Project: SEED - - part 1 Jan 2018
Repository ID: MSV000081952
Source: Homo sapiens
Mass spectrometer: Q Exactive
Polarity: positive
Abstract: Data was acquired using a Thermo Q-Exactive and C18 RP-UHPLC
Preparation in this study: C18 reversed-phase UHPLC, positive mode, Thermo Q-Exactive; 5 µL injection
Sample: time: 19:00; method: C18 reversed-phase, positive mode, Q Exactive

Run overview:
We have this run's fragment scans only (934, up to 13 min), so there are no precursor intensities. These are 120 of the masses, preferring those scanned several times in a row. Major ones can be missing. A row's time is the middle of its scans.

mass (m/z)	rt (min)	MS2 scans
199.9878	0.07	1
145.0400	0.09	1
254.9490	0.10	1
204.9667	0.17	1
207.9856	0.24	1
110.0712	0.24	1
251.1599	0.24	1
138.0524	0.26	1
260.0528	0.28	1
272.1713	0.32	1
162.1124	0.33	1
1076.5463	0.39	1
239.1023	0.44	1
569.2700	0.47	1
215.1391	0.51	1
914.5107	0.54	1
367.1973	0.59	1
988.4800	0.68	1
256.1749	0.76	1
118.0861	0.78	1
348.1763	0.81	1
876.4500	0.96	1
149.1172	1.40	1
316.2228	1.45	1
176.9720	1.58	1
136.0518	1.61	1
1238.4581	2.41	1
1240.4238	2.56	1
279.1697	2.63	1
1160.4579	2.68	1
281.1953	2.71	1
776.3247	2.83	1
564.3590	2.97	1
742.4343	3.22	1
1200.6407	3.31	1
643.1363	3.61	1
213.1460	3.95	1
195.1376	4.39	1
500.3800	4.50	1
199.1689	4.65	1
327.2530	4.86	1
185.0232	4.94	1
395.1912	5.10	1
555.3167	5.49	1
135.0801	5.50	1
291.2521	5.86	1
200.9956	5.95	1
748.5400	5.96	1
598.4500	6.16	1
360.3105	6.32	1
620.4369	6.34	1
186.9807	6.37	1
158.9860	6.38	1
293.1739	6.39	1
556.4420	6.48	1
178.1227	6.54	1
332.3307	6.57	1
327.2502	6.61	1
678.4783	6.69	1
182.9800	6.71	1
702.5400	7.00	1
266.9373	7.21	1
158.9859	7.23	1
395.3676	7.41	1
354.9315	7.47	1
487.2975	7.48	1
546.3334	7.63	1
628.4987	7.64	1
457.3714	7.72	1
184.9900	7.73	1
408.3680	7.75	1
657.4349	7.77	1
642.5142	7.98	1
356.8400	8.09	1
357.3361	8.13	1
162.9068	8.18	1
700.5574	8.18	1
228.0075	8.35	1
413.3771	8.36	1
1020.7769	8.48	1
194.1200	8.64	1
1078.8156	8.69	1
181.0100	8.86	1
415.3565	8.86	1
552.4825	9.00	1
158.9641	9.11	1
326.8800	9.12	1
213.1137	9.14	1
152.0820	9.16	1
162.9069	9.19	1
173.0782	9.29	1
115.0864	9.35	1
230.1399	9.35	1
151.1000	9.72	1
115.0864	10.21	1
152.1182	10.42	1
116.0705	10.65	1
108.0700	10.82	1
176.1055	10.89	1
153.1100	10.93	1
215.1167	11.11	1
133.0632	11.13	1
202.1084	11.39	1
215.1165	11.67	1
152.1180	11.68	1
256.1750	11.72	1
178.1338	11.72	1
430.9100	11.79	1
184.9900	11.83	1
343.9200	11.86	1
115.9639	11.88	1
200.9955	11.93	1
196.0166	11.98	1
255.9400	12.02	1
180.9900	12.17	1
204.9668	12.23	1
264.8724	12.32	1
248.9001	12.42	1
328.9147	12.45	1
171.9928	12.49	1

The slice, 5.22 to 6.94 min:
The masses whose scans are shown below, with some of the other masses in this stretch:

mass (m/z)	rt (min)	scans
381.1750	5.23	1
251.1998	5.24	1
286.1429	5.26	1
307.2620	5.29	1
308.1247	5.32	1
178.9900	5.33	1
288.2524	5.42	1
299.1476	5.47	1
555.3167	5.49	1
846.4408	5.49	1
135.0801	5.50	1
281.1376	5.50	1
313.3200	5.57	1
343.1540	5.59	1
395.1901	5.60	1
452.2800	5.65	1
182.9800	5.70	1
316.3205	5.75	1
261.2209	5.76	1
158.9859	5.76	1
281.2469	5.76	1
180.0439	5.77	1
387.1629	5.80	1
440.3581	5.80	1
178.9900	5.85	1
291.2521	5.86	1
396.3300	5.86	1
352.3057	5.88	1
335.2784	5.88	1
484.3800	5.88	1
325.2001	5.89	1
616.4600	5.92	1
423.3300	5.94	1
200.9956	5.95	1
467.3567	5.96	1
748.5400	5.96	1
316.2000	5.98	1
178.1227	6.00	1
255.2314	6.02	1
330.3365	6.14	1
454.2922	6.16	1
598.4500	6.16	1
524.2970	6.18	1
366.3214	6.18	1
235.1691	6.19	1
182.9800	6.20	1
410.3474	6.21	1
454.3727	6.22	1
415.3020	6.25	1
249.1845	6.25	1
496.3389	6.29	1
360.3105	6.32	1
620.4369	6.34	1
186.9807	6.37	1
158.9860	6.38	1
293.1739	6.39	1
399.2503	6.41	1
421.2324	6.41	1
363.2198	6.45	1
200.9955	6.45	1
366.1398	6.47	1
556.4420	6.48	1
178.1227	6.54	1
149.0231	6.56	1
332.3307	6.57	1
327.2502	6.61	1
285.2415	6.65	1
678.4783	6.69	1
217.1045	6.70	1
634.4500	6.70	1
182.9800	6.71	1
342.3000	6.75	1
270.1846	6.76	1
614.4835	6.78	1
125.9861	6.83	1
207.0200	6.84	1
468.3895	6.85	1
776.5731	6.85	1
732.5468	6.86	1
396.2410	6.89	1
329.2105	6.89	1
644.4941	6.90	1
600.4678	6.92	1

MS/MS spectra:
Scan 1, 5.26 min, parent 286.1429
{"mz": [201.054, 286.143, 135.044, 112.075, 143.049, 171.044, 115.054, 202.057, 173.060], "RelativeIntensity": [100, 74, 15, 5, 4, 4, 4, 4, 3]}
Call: Neutral formula C17H19NO3 ([M+H]+); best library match Piperine, SMILES O1COc2ccc(C=CC=CC(=O)N3CCCCC3)cc21. Belongs to Alkaloids and derivatives.
Peak assignments: m/z 112.075 C6H10NO+ from *C(=O)N1CCCCC1; m/z 115.054 C9H7+ (C8H13NO3 lost); m/z 135.044 C8H7O2+ (C9H13NO lost); m/z 143.049 C10H7O+ (C7H13NO2 lost); m/z 171.044 C11H7O2+ (C6H13NO lost); m/z 173.060 C11H9O2+ from *C=CC=Cc1ccc2c(c1)OCO2; m/z 201.054 C12H9O3+ from *C(=O)C=CC=Cc1ccc2c(c1)OCO2; m/z 286.143 precursor

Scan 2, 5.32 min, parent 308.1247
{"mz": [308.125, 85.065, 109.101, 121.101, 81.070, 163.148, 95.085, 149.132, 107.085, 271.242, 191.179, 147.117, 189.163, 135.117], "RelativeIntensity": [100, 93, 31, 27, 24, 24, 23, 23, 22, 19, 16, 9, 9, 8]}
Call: Comes out with scan 1, and the two masses fit one molecule, C17H19NO3, as [M+H]+ there and [M+Na]+ here. So this ion is probably C17H19NNaO3+.
Peak assignments: m/z 81.070 C6H9+; m/z 85.065 C5H9O+; m/z 95.085 C7H11+; m/z 107.085 C8H11+; m/z 109.101 C8H13+ (C9H6NNaO3 lost); m/z 121.101 C9H13+ (C8H6NNaO3 lost); m/z 135.117 C10H15+ (C7H4NNaO3 lost); m/z 147.117 C11H15+ (C6H4NNaO3 lost); m/z 149.132 C11H17+ (C6H2NNaO3 lost); m/z 308.125 precursor

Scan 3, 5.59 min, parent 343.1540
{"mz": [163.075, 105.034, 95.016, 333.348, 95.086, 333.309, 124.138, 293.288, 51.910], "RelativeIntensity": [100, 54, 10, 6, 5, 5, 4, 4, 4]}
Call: [M+H]+ of C20H22O5; probably Di(propylene glycol) dibenzoate, CC(COCC(C)OC(=O)c1ccccc1)OC(=O)c1ccccc1 or a near isomer. (p = 0.82). Likely class: Benzene and substituted derivatives.
Peak assignments: m/z 95.086 C7H11+; m/z 105.034 C7H5O+; m/z 163.075 C10H11O2+ (C10H12O3 lost)
Structure candidates for C20H22O5 [M+H]+, most likely first: 36% Di(propylene glycol) dibenzoate, CC(COCC(C)OC(=O)c1ccccc1)OC(=O)c1ccccc1; 11% 2-(2-benzoyloxypropoxy)propyl benzoate, CC(COC(=O)c1ccccc1)OCC(C)OC(=O)c1ccccc1; 10% 3-(3-benzoyloxypropoxy)propyl benzoate, O=C(OCCCOCCCOC(=O)c1ccccc1)c1ccccc1; 9% 2-(1-benzoyloxypropan-2-yloxy)propyl benzoate, CC(COC(=O)c1ccccc1)OC(C)COC(=O)c1ccccc1; 34% something else

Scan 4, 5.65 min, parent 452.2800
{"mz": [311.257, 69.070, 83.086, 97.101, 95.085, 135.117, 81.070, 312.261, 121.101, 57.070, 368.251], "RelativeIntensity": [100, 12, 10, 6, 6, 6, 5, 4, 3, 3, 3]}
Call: Candidate ion formulas, none certain: C28H38NO4+ 0.59. The first would be C28H37NO4 as [M+H]+. Assuming C28H38NO4+: assigned ions: 135.117 C10H15+, 97.101 C7H13+, 95.085 C7H11+, 83.086 C6H11+, 81.070 C6H9+, 69.070 C5H9+.

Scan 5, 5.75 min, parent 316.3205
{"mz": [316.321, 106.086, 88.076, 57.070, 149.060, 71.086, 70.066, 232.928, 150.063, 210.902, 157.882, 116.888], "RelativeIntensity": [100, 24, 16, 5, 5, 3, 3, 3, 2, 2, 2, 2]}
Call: Ion formula C19H42NO2+; adduct and structure open. (p = 1.00).
Peak assignments: m/z 57.070 C4H9+; m/z 71.086 C5H11+; m/z 316.321 precursor

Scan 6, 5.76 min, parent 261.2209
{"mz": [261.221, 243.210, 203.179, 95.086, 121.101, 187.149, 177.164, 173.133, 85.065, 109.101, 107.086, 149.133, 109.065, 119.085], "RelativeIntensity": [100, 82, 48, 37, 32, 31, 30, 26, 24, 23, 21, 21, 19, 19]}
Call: Ion formula C18H29O+; adduct and structure open. (p = 1.00).
Peak assignments: m/z 85.065 C5H9O+ (C13H20 lost); m/z 95.086 C7H11+ (C11H18O lost); m/z 107.086 C8H11+ (C10H18O lost); m/z 109.065 C7H9O+ (C11H20 lost); m/z 109.101 C8H13+ (C10H16O lost); m/z 119.085 C9H11+ (C9H18O lost); m/z 121.101 C9H13+ (C9H16O lost); m/z 149.133 C11H17+ (C7H12O lost); m/z 173.133 C13H17+ (C5H12O lost); m/z 177.164 C13H21+ (C5H8O lost); m/z 187.149 C14H19+ (C4H10O lost); m/z 203.179 C15H23+ (C3H6O lost); m/z 243.210 C18H27+ (H2O lost); m/z 261.221 precursor

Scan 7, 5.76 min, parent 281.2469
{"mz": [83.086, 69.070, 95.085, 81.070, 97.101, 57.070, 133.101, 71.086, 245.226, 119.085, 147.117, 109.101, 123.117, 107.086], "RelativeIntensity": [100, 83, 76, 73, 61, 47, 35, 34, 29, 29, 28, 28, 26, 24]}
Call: Ion formula C18H33O2+; adduct and structure open. (p = 1.00). Likely class: Fatty Acyls.
Peak assignments: m/z 57.070 C4H9+; m/z 69.070 C5H9+; m/z 71.086 C5H11+; m/z 81.070 C6H9+; m/z 83.086 C6H11+ (C12H22O2 lost); m/z 95.085 C7H11+ (C11H22O2 lost); m/z 97.101 C7H13+ (C11H20O2 lost); m/z 107.086 C8H11+ (C10H22O2 lost); m/z 109.101 C8H13+ (C10H20O2 lost); m/z 119.085 C9H11+; m/z 123.117 C9H15+ (C9H18O2 lost); m/z 133.101 C10H13+; m/z 147.117 C11H15+; m/z 245.226 C18H29+ (2 H2O lost)

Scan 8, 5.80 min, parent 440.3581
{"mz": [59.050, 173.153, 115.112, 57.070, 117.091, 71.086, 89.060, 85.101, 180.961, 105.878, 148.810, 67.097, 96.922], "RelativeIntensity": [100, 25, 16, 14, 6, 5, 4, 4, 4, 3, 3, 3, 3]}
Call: Likely formula C22H46O7 ([M+NH4]+, ion C22H50NO7+). (p = 0.98). Likely class: Organooxygen compounds.
Peak assignments: m/z 57.070 C4H9+; m/z 59.050 C3H7O+; m/z 71.086 C5H11+; m/z 115.112 C7H15O+; m/z 117.091 C6H13O2+; m/z 173.153 C10H21O2+
Structure candidates for C22H46O7 [M+NH4]+, most likely first: 44% CCCCOCC(C)OCC(C)OCC(C)OCC(C)OCC(C)OCC(C)O; 14% CCCCOC(C)COC(C)COC(C)COC(C)COC(C)COC(C)CO; 5% CC(C)COC(C)COC(C)COC(C)COC(C)COC(C)COC(C)CO; 37% something else

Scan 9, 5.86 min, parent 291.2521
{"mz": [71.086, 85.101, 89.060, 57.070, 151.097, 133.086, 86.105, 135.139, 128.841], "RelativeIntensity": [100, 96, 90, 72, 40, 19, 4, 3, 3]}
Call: Ion formula C16H35O4+; adduct and structure open. (p = 1.00). Likely class: Organooxygen compounds.
Peak assignments: m/z 57.070 C4H9+; m/z 71.086 C5H11+; m/z 85.101 C6H13+; m/z 151.097 C6H15O4+ (C10H20 lost)

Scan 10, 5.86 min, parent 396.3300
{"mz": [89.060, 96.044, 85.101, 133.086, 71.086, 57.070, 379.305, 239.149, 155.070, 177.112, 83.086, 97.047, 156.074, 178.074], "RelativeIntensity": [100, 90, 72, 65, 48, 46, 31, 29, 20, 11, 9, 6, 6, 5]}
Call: Ion formula C20H46NO6+; adduct and structure open. (p = 0.99). Likely class: Organooxygen compounds.
Peak assignments: m/z 57.070 C4H9+; m/z 71.086 C5H11+; m/z 83.086 C6H11+; m/z 85.101 C6H13+; m/z 89.060 C4H9O2+; m/z 133.086 C6H13O3+; m/z 155.070 C8H11O3+; m/z 177.112 C8H17O4+; m/z 239.149 C10H23O6+ (C10H23N lost); m/z 379.305 C20H43O6+ (NH3 lost)

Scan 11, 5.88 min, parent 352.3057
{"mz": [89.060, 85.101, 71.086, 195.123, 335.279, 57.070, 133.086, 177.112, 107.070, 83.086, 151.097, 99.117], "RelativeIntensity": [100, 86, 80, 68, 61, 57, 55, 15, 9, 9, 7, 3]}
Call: [M+NH4]+ of C18H38O5; a weak lead is 2-[2-[2-(2-decoxyethoxy)ethoxy]ethoxy]ethanol, CCCCCCCCCCOCCOCCOCCOCCO or something close to it. (p = 0.58). Likely class: Organooxygen compounds.
Peak assignments: m/z 57.070 C4H9+; m/z 71.086 C5H11+; m/z 83.086 C6H11+; m/z 85.101 C6H13+; m/z 107.070 C4H11O3+; m/z 151.097 C6H15O4+; m/z 195.123 C8H19O5+ (C10H23N lost); m/z 335.279 C18H39O5+ (NH3 lost)

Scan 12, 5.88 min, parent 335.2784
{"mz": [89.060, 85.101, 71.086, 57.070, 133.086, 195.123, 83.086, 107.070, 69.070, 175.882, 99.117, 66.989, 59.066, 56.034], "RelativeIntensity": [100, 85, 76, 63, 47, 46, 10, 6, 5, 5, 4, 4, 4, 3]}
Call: Appears at about the same time as scan 11, and together they fit one molecule, C18H38O5, as [M+NH4]+ there and [M+H]+ here. The ion is then C18H39O5+.
Peak assignments: m/z 57.070 C4H9+; m/z 69.070 C5H9+; m/z 71.086 C5H11+; m/z 83.086 C6H11+; m/z 85.101 C6H13+; m/z 99.117 C7H15+; m/z 107.070 C4H11O3+; m/z 195.123 C8H19O5+ (C10H20 lost)

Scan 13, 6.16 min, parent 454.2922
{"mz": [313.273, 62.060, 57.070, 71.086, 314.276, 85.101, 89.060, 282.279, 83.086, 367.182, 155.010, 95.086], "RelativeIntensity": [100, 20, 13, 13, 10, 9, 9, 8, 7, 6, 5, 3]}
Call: Level 3: LPE 16:0 | C21H44NO7P | [M+H]+. Branching and the place of the chain on the backbone are not determined.
Peak assignments: m/z 57.070 C4H9+; m/z 62.060 C2H8NO+; m/z 71.086 C5H11+; m/z 83.086 C6H11+; m/z 85.101 C6H13+; m/z 89.060 C4H9O2+; m/z 155.010 C3H8O5P+; m/z 282.279 C18H36NO+ (C3H9O6P lost); m/z 313.273 C19H37O3+ (C2H8NO4P lost)

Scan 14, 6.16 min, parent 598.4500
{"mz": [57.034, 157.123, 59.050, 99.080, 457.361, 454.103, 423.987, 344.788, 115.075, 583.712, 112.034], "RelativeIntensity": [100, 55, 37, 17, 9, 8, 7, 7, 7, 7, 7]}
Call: Likely formula C30H60O10 ([M+NH4]+, ion C30H64NO10+). (p = 0.93). Likely class: Organooxygen compounds.
Peak assignments: m/z 57.034 C3H5O+; m/z 59.050 C3H7O+; m/z 99.080 C6H11O+; m/z 115.075 C6H11O2+; m/z 157.123 C9H17O2+
Structure candidates for C30H60O10 [M+NH4]+, most likely first: 18% C=CCOCC(C)OCC(C)OCC(C)OCC(C)OCC(C)OCC(C)OCC(C)OCC(C)OCC(C)O (in silico); 5% C=CCOC(C)COC(C)COC(C)COC(C)COC(C)COC(C)COC(C)COC(C)COC(C)CO (in silico); 77% something else

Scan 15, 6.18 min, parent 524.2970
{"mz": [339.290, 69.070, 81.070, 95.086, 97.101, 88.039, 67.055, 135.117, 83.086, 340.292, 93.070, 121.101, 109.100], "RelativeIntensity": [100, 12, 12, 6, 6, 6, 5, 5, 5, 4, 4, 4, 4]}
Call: Ion formula C24H47NO9P+; adduct and structure open. (p = 1.00). Likely class: Glycerophospholipids.
Peak assignments: m/z 67.055 C5H7+; m/z 69.070 C5H9+; m/z 81.070 C6H9+; m/z 83.086 C6H11+; m/z 88.039 C3H6NO2+; m/z 93.070 C7H9+; m/z 95.086 C7H11+; m/z 97.101 C7H13+; m/z 135.117 C10H15+; m/z 339.290 C21H39O3+ (C3H8NO6P lost)

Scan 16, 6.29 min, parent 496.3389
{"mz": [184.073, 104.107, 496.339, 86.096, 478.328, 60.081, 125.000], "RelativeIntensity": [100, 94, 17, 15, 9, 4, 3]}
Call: LPC 16:0, C24H50NO7P, [M+H]+; lysophosphatidylcholine by its class-specific fragments. The spectrum gives chain length, not branching or attachment site.
Peak assignments: m/z 60.081 C3H10N+; m/z 86.096 C5H12N+; m/z 104.107 C5H14NO+; m/z 184.073 C5H15NO4P+; m/z 478.328 C24H49NO6P+ (H2O lost); m/z 496.339 precursor

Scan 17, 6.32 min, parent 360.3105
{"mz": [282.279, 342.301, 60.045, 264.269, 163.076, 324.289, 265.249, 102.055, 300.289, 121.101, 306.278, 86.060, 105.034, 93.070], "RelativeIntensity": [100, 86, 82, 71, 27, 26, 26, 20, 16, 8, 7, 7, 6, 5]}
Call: [M+H]+ of Cer 20:0;O3, C20H41NO4; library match, given at the level the spectrum supports. Sum composition; the individual chains are not resolved. Compound class: ceramide.
Peak assignments: m/z 60.045 C2H6NO+; m/z 86.060 C4H8NO+; m/z 93.070 C7H9+; m/z 102.055 C4H8NO2+; m/z 121.101 C9H13+; m/z 264.269 C18H34N+; m/z 282.279 C18H36NO+ (C2H6O3 lost); m/z 300.289 C18H38NO2+ (C2H4O2 lost); m/z 306.278 C20H36NO+ (3 H2O lost); m/z 324.289 C20H38NO2+ (2 H2O lost); m/z 342.301 C20H40NO3+ (H2O lost)

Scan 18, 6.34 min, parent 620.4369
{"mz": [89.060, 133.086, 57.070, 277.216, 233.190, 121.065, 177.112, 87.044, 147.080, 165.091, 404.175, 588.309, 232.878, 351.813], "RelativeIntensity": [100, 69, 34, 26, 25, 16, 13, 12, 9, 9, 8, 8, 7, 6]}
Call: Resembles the [M+NH4]+ spectrum of Nonoxynol-9 (CCCCCCCCCc1ccc(OCCOCCOCCOCCOCCOCCOCCOCCOCCO)cc1, m/z 634.4525); the precursor differs by -CH2. (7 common, 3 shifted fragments) Ion C32H62NO10+, neutral C32H58O10. Reads as one CH2 fewer (demethylated form or lower homolog). The formula is firmer than the structure.
Peak assignments: m/z 57.070 C4H9+; m/z 87.044 C4H7O2+; m/z 89.060 C4H9O2+; m/z 121.065 C8H9O+; m/z 133.086 C6H13O3+; m/z 147.080 C10H11O+; m/z 165.091 C10H13O2+; m/z 177.112 C8H17O4+; m/z 233.190 C16H25O+; m/z 277.216 C18H29O2+

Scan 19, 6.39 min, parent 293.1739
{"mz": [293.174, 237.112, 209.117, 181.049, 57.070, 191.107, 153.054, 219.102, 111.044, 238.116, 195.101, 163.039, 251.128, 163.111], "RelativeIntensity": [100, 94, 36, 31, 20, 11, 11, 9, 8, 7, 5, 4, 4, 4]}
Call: Ion formula C17H25O4+; adduct and structure open. (p = 0.99).
Peak assignments: m/z 57.070 C4H9+; m/z 111.044 C6H7O2+ (C11H18O2 lost); m/z 153.054 C8H9O3+ (C9H16O lost); m/z 163.039 C9H7O3+ (C8H18O lost); m/z 163.111 C11H15O+ (C6H10O3 lost); m/z 181.049 C9H9O4+ (C8H16 lost); m/z 191.107 C12H15O2+ (C5H10O2 lost); m/z 195.101 C11H15O3+ (C6H10O lost); m/z 209.117 C12H17O3+ (C5H8O lost); m/z 219.102 C13H15O3+ (C4H10O lost); m/z 237.112 C13H17O4+ (C4H8 lost); m/z 251.128 C14H19O4+ (C3H6 lost); m/z 293.174 precursor

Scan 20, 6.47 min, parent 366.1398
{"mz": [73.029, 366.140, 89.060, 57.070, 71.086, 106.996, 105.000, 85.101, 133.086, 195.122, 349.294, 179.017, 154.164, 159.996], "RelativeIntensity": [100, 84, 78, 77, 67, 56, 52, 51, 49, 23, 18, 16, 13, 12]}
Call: Candidate ion formulas, none certain: C15H28NO5S2+ 0.31. Small ions: 89.060 C4H9O2+, 85.101 C6H13+, 73.029 C3H5O2+, 71.086 C5H11+, 57.070 C4H9+.

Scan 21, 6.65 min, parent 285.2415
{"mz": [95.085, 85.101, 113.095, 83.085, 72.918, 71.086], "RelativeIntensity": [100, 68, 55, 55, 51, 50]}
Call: Ion formula C17H33O3+; adduct and structure open. (p = 1.00).
Peak assignments: m/z 71.086 C5H11+; m/z 83.085 C6H11+; m/z 85.101 C6H13+; m/z 95.085 C7H11+ (C10H22O3 lost); m/z 113.095 C7H13O+ (C10H20O2 lost)

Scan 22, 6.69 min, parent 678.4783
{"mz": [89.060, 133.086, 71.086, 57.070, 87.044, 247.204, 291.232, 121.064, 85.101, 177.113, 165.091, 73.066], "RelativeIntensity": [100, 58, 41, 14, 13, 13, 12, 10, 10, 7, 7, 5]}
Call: Likely formula C35H64O11 ([M+NH4]+, ion C35H68NO11+). (p = 0.99). Likely class: Phenol ethers.
Peak assignments: m/z 57.070 C4H9+; m/z 71.086 C5H11+; m/z 73.066 C4H9O+; m/z 85.101 C6H13+; m/z 87.044 C4H7O2+; m/z 89.060 C4H9O2+; m/z 121.064 C8H9O+; m/z 133.086 C6H13O3+; m/z 165.091 C10H13O2+; m/z 177.113 C8H17O4+; m/z 291.232 C19H31O2+
Structure candidates for C35H64O11 [M+NH4]+, most likely first: 29% CCCCCCCCCc1ccc(OCCOCCOCCOCCOCCOCCOCCOCCOCCOCCO)cc1; 14% CCCCCCC(C)(C)c1ccc(OCCOCCOCCOCCOCCOCCOCCOCCOCCOCCO)cc1; 6% CC(C)C(C)CC(C)(C)c1ccc(OCCOCCOCCOCCOCCOCCOCCOCCOCCOCCO)cc1; 3% CC(C)CCCCCCc1ccc(OCCOCCOCCOCCOCCOCCOCCOCCOCCOCCO)cc1; 48% something else

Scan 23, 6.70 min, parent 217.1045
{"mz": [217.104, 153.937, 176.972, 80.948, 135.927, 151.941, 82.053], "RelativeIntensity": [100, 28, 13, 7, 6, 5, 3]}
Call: Likely inorganic or metal-containing ion. (p = 0.80)

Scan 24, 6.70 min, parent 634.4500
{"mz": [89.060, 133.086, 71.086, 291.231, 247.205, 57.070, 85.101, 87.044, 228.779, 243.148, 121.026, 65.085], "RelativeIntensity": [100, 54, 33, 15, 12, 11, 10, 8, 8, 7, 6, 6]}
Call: Tentative: Nonoxynol-9 (C33H60O10, [M+NH4]+), CCCCCCCCCc1ccc(OCCOCCOCCOCCOCCOCCOCCOCCOCCO)cc1, or a close isomer. Compound class: Benzenoids / Phenol ethers.
Peak assignments: m/z 57.070 C4H9+; m/z 71.086 C5H11+; m/z 85.101 C6H13+; m/z 87.044 C4H7O2+; m/z 89.060 C4H9O2+; m/z 133.086 C6H13O3+; m/z 247.205 C17H27O+; m/z 291.231 C19H31O2+

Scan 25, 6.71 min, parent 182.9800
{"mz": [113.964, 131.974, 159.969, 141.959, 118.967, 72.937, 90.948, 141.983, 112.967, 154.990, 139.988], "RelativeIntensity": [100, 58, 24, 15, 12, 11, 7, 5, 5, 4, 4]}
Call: Likely inorganic or metal-containing ion. (p = 0.80)

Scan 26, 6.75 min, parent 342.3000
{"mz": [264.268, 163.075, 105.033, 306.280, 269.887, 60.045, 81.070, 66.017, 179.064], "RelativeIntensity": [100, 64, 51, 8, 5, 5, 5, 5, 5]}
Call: A weak lead: Cer 20:1;O2, C20H39NO3, [M+H]+. (p = 0.69).
Peak assignments: m/z 60.045 C2H6NO+; m/z 81.070 C6H9+; m/z 105.033 C7H5O+; m/z 264.268 C18H34N+ (C2H6O3 lost); m/z 306.280 C20H36NO+ (2 H2O lost)

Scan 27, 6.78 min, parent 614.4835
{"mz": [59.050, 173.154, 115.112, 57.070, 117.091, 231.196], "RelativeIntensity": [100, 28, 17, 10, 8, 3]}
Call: Likely formula C31H64O10 ([M+NH4]+, ion C31H68NO10+). (p = 0.94). Likely class: Organooxygen compounds.
Peak assignments: m/z 57.070 C4H9+; m/z 59.050 C3H7O+; m/z 115.112 C7H15O+; m/z 117.091 C6H13O2+; m/z 173.154 C10H21O2+
Structure candidates for C31H64O10 [M+NH4]+, most likely first: 46% CCCCOCC(C)OCC(C)OCC(C)OCC(C)OCC(C)OCC(C)OCC(C)OCC(C)OCC(C)O; 9% CCCCOC(C)COC(C)COC(C)COC(C)COC(C)COC(C)COC(C)COC(C)COC(C)CO; 45% something else

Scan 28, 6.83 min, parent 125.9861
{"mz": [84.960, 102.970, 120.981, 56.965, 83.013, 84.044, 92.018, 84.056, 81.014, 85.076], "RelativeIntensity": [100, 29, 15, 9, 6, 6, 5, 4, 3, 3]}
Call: Probably not a sample metabolite as such: calcium adduct ion, CaC3H4NO2+. (p = 0.65)

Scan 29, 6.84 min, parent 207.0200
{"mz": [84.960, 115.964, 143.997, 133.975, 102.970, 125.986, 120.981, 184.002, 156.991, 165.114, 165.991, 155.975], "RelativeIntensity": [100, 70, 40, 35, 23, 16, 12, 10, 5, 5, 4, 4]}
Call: Likely inorganic or metal-containing ion. (p = 0.80)

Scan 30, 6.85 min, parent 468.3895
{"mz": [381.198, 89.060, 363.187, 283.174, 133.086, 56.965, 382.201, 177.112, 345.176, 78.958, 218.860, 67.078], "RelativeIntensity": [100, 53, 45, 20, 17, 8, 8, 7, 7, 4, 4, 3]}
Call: Ion formula C24H54NO7+; adduct and structure open. A better scan would help confirm this. Much of the strong signal is not assigned to this ion.

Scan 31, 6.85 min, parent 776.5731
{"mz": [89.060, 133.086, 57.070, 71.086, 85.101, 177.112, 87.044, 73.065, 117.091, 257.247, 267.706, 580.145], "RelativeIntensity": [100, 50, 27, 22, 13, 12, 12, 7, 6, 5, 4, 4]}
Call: Likely formula C38H78O14 ([M+NH4]+, ion C38H82NO14+). (p = 0.92). Likely class: Organooxygen compounds.
Peak assignments: m/z 57.070 C4H9+; m/z 71.086 C5H11+; m/z 73.065 C4H9O+; m/z 85.101 C6H13+; m/z 87.044 C4H7O2+; m/z 89.060 C4H9O2+; m/z 117.091 C6H13O2+; m/z 133.086 C6H13O3+; m/z 177.112 C8H17O4+; m/z 257.247 C16H33O2+
Structure candidates for C38H78O14 [M+NH4]+, most likely first: 47% CCCCCCCCCCCCOCCOCCOCCOCCOCCOCCOCCOCCOCCOCCOCCOCCOCCO; 53% something else

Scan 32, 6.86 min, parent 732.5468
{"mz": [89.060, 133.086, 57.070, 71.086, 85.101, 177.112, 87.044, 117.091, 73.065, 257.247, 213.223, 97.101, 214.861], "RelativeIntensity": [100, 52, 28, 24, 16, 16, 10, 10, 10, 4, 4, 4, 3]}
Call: [M+NH4]+ of C36H74O13; a weak lead is CCCCCCCCCCCCOCCOCCOCCOCCOCCOCCOCCOCCOCCOCCOCCOCCO or something close to it. (p = 0.56). Likely class: Organooxygen compounds.
Peak assignments: m/z 57.070 C4H9+; m/z 71.086 C5H11+; m/z 73.065 C4H9O+; m/z 85.101 C6H13+; m/z 87.044 C4H7O2+; m/z 89.060 C4H9O2+; m/z 117.091 C6H13O2+; m/z 133.086 C6H13O3+; m/z 177.112 C8H17O4+; m/z 257.247 C16H33O2+

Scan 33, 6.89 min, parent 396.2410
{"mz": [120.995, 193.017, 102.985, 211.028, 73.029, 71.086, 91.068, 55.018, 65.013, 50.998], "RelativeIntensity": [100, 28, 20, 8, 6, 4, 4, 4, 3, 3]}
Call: Likely formula C18H34O6S ([M+NH4]+, ion C18H38NO6S+). (p = 0.96). Likely class: Carboxylic acids and derivatives.
Peak assignments: m/z 71.086 C5H11+; m/z 73.029 C3H5O2+; m/z 102.985 C3H3O2S+; m/z 120.995 C3H5O3S+; m/z 193.017 C6H9O5S+; m/z 211.028 C6H11O6S+ (C12H27N lost)
Structure candidates for C18H34O6S [M+NH4]+, most likely first: 17% CCCCCCCCCCCCOC(=O)CCS(=O)(=O)CCC(=O)O (in silico); 83% something else

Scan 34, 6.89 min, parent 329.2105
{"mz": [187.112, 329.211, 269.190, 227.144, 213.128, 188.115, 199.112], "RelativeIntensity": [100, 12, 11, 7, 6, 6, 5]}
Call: Ion formula C21H29O3+; adduct and structure open. (p = 1.00). Likely class: Prenol lipids.
Peak assignments: m/z 187.112 C13H15O+ (C8H14O2 lost); m/z 199.112 C14H15O+ (C7H14O2 lost); m/z 213.128 C15H17O+ (C6H12O2 lost); m/z 227.144 C16H19O+ (C5H10O2 lost); m/z 269.190 C19H25O+ (C2H4O2 lost); m/z 329.211 precursor

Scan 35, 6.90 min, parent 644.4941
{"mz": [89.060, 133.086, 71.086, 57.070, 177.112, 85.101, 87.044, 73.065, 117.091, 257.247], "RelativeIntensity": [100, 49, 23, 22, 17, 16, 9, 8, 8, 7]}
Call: [M+NH4]+ of C32H66O11; a weak lead is CCCCCCCCCCCCOCCOCCOCCOCCOCCOCCOCCOCCOCCOCCO or something close to it. (p = 0.54). Likely class: Organooxygen compounds.
Peak assignments: m/z 57.070 C4H9+; m/z 71.086 C5H11+; m/z 73.065 C4H9O+; m/z 85.101 C6H13+; m/z 87.044 C4H7O2+; m/z 89.060 C4H9O2+; m/z 117.091 C6H13O2+; m/z 133.086 C6H13O3+; m/z 177.112 C8H17O4+; m/z 257.247 C16H33O2+

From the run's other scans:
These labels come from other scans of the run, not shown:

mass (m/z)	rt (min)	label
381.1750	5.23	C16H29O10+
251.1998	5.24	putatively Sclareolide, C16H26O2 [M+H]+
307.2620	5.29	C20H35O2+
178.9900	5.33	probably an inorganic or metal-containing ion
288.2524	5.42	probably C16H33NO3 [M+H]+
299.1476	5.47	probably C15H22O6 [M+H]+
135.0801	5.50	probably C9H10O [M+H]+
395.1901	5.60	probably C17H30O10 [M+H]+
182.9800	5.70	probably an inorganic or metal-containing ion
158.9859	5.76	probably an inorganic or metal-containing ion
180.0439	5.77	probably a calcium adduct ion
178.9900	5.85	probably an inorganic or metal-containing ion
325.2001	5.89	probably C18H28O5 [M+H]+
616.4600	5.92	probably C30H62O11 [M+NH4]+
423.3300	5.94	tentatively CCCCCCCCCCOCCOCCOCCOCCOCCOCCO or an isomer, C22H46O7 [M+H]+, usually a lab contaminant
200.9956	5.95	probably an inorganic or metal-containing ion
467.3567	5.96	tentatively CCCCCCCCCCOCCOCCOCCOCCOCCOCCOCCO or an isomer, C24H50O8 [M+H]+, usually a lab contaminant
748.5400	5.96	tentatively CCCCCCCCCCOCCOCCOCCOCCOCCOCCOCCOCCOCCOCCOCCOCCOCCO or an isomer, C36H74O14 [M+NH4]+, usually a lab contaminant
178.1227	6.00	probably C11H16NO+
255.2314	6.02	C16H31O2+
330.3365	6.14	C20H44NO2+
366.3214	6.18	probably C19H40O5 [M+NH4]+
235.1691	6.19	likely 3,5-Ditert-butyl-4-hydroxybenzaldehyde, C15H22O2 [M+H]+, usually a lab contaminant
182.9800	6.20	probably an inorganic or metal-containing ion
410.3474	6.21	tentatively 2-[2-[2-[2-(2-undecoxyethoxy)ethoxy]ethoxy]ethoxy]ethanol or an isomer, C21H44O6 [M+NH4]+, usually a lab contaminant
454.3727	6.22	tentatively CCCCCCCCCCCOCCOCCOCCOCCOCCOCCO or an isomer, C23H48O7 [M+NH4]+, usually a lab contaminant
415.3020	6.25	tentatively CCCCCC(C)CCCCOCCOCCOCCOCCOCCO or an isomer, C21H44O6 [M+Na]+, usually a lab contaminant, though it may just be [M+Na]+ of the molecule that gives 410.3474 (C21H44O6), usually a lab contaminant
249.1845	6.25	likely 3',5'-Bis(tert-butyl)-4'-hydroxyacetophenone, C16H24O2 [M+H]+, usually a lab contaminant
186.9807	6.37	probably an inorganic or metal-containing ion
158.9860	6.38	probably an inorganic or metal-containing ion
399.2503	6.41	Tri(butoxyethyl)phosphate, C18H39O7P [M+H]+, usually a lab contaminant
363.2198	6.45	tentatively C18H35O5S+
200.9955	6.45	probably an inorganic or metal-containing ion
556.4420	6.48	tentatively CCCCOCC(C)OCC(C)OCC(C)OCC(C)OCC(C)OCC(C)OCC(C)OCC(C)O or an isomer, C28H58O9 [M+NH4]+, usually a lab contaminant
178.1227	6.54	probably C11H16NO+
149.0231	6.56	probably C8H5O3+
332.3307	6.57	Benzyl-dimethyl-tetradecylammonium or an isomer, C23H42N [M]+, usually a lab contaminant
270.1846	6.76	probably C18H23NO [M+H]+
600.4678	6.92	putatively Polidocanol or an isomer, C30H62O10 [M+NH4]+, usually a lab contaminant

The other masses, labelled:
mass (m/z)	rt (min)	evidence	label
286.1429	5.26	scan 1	putatively Piperine, C17H19NO3 [M+H]+
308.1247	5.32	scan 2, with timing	probably [M+Na]+ of the molecule that gives 286.1429 (putatively Piperine)
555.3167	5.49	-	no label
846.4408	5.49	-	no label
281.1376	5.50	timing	probably [M+H-H2O]+ of the molecule that gives 299.1476 (C15H22O6)
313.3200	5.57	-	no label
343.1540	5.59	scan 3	likely Di(propylene glycol) dibenzoate or an isomer, C20H22O5 [M+H]+, usually a lab contaminant
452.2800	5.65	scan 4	no label
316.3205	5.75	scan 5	C19H42NO2+
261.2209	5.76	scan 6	C18H29O+
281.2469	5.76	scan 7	C18H33O2+
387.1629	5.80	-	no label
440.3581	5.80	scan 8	probably C22H46O7 [M+NH4]+
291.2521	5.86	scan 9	C16H35O4+
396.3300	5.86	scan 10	C20H46NO6+
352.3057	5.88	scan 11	tentatively 2-[2-[2-(2-decoxyethoxy)ethoxy]ethoxy]ethanol or an isomer, C18H38O5 [M+NH4]+, usually a lab contaminant
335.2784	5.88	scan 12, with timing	probably [M+H]+ of the molecule that gives 352.3057 (C18H38O5), usually a lab contaminant
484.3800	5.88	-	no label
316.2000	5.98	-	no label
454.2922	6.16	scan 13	LPE 16:0, C21H44NO7P [M+H]+
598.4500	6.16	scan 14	probably C30H60O10 [M+NH4]+
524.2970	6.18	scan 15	C24H47NO9P+
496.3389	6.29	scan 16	LPC 16:0, C24H50NO7P [M+H]+
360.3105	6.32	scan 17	putatively Cer 20:0;O3, C20H41NO4 [M+H]+
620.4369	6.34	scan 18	probably C32H58O10 [M+NH4]+
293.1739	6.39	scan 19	C17H25O4+
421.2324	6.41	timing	probably [M+Na]+ of the molecule that gives 399.2503 (Tri(butoxyethyl)phosphate), usually a lab contaminant
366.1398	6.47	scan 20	no label
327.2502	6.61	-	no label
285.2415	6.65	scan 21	C17H33O3+
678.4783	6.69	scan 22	probably C35H64O11 [M+NH4]+
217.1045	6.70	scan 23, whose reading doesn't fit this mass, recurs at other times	no label (perhaps background, or a peak's tail)
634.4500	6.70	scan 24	tentatively Nonoxynol-9 or an isomer, C33H60O10 [M+NH4]+, usually a lab contaminant
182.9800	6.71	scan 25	probably an inorganic or metal-containing ion
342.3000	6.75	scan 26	tentatively Cer 20:1;O2, C20H39NO3 [M+H]+
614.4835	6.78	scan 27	probably C31H64O10 [M+NH4]+
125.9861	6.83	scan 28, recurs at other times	probably a calcium adduct ion (perhaps background, or a peak's tail)
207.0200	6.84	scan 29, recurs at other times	probably an inorganic or metal-containing ion (perhaps background, or a peak's tail)
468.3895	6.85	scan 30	probably C24H54NO7+ (the spectrum may be mixed), in a PEG-type series, so probably a contaminant
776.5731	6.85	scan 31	probably C38H78O14 [M+NH4]+
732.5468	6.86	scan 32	tentatively CCCCCCCCCCCCOCCOCCOCCOCCOCCOCCOCCOCCOCCOCCOCCOCCO or an isomer, C36H74O13 [M+NH4]+, usually a lab contaminant
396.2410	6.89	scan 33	probably C18H34O6S [M+NH4]+
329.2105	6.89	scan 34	C21H29O3+
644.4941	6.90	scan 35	tentatively CCCCCCCCCCCCOCCOCCOCCOCCOCCOCCOCCOCCOCCOCCO or an isomer, C32H66O11 [M+NH4]+, usually a lab contaminant

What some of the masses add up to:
- At 5.26 min, 2 masses probably come from one molecule, putatively Piperine (C17H19NO3): 286.1429 [M+H]+ and 308.1247 [M+Na]+.
- At 5.47 min, 2 masses probably come from one molecule, C15H22O6: 299.1476 [M+H]+ and 281.1376 [M+H-H2O]+.
- At 5.88 min, 2 masses probably come from one molecule, tentatively 2-[2-[2-(2-decoxyethoxy)ethoxy]ethoxy]ethanol or an isomer (C18H38O5), usually a lab contaminant: 352.3057 [M+NH4]+ and 335.2784 [M+H]+.
- At 6.41 min, 2 masses probably come from one molecule, Tri(butoxyethyl)phosphate (C18H39O7P), usually a lab contaminant: 399.2503 [M+H]+ and 421.2324 [M+Na]+.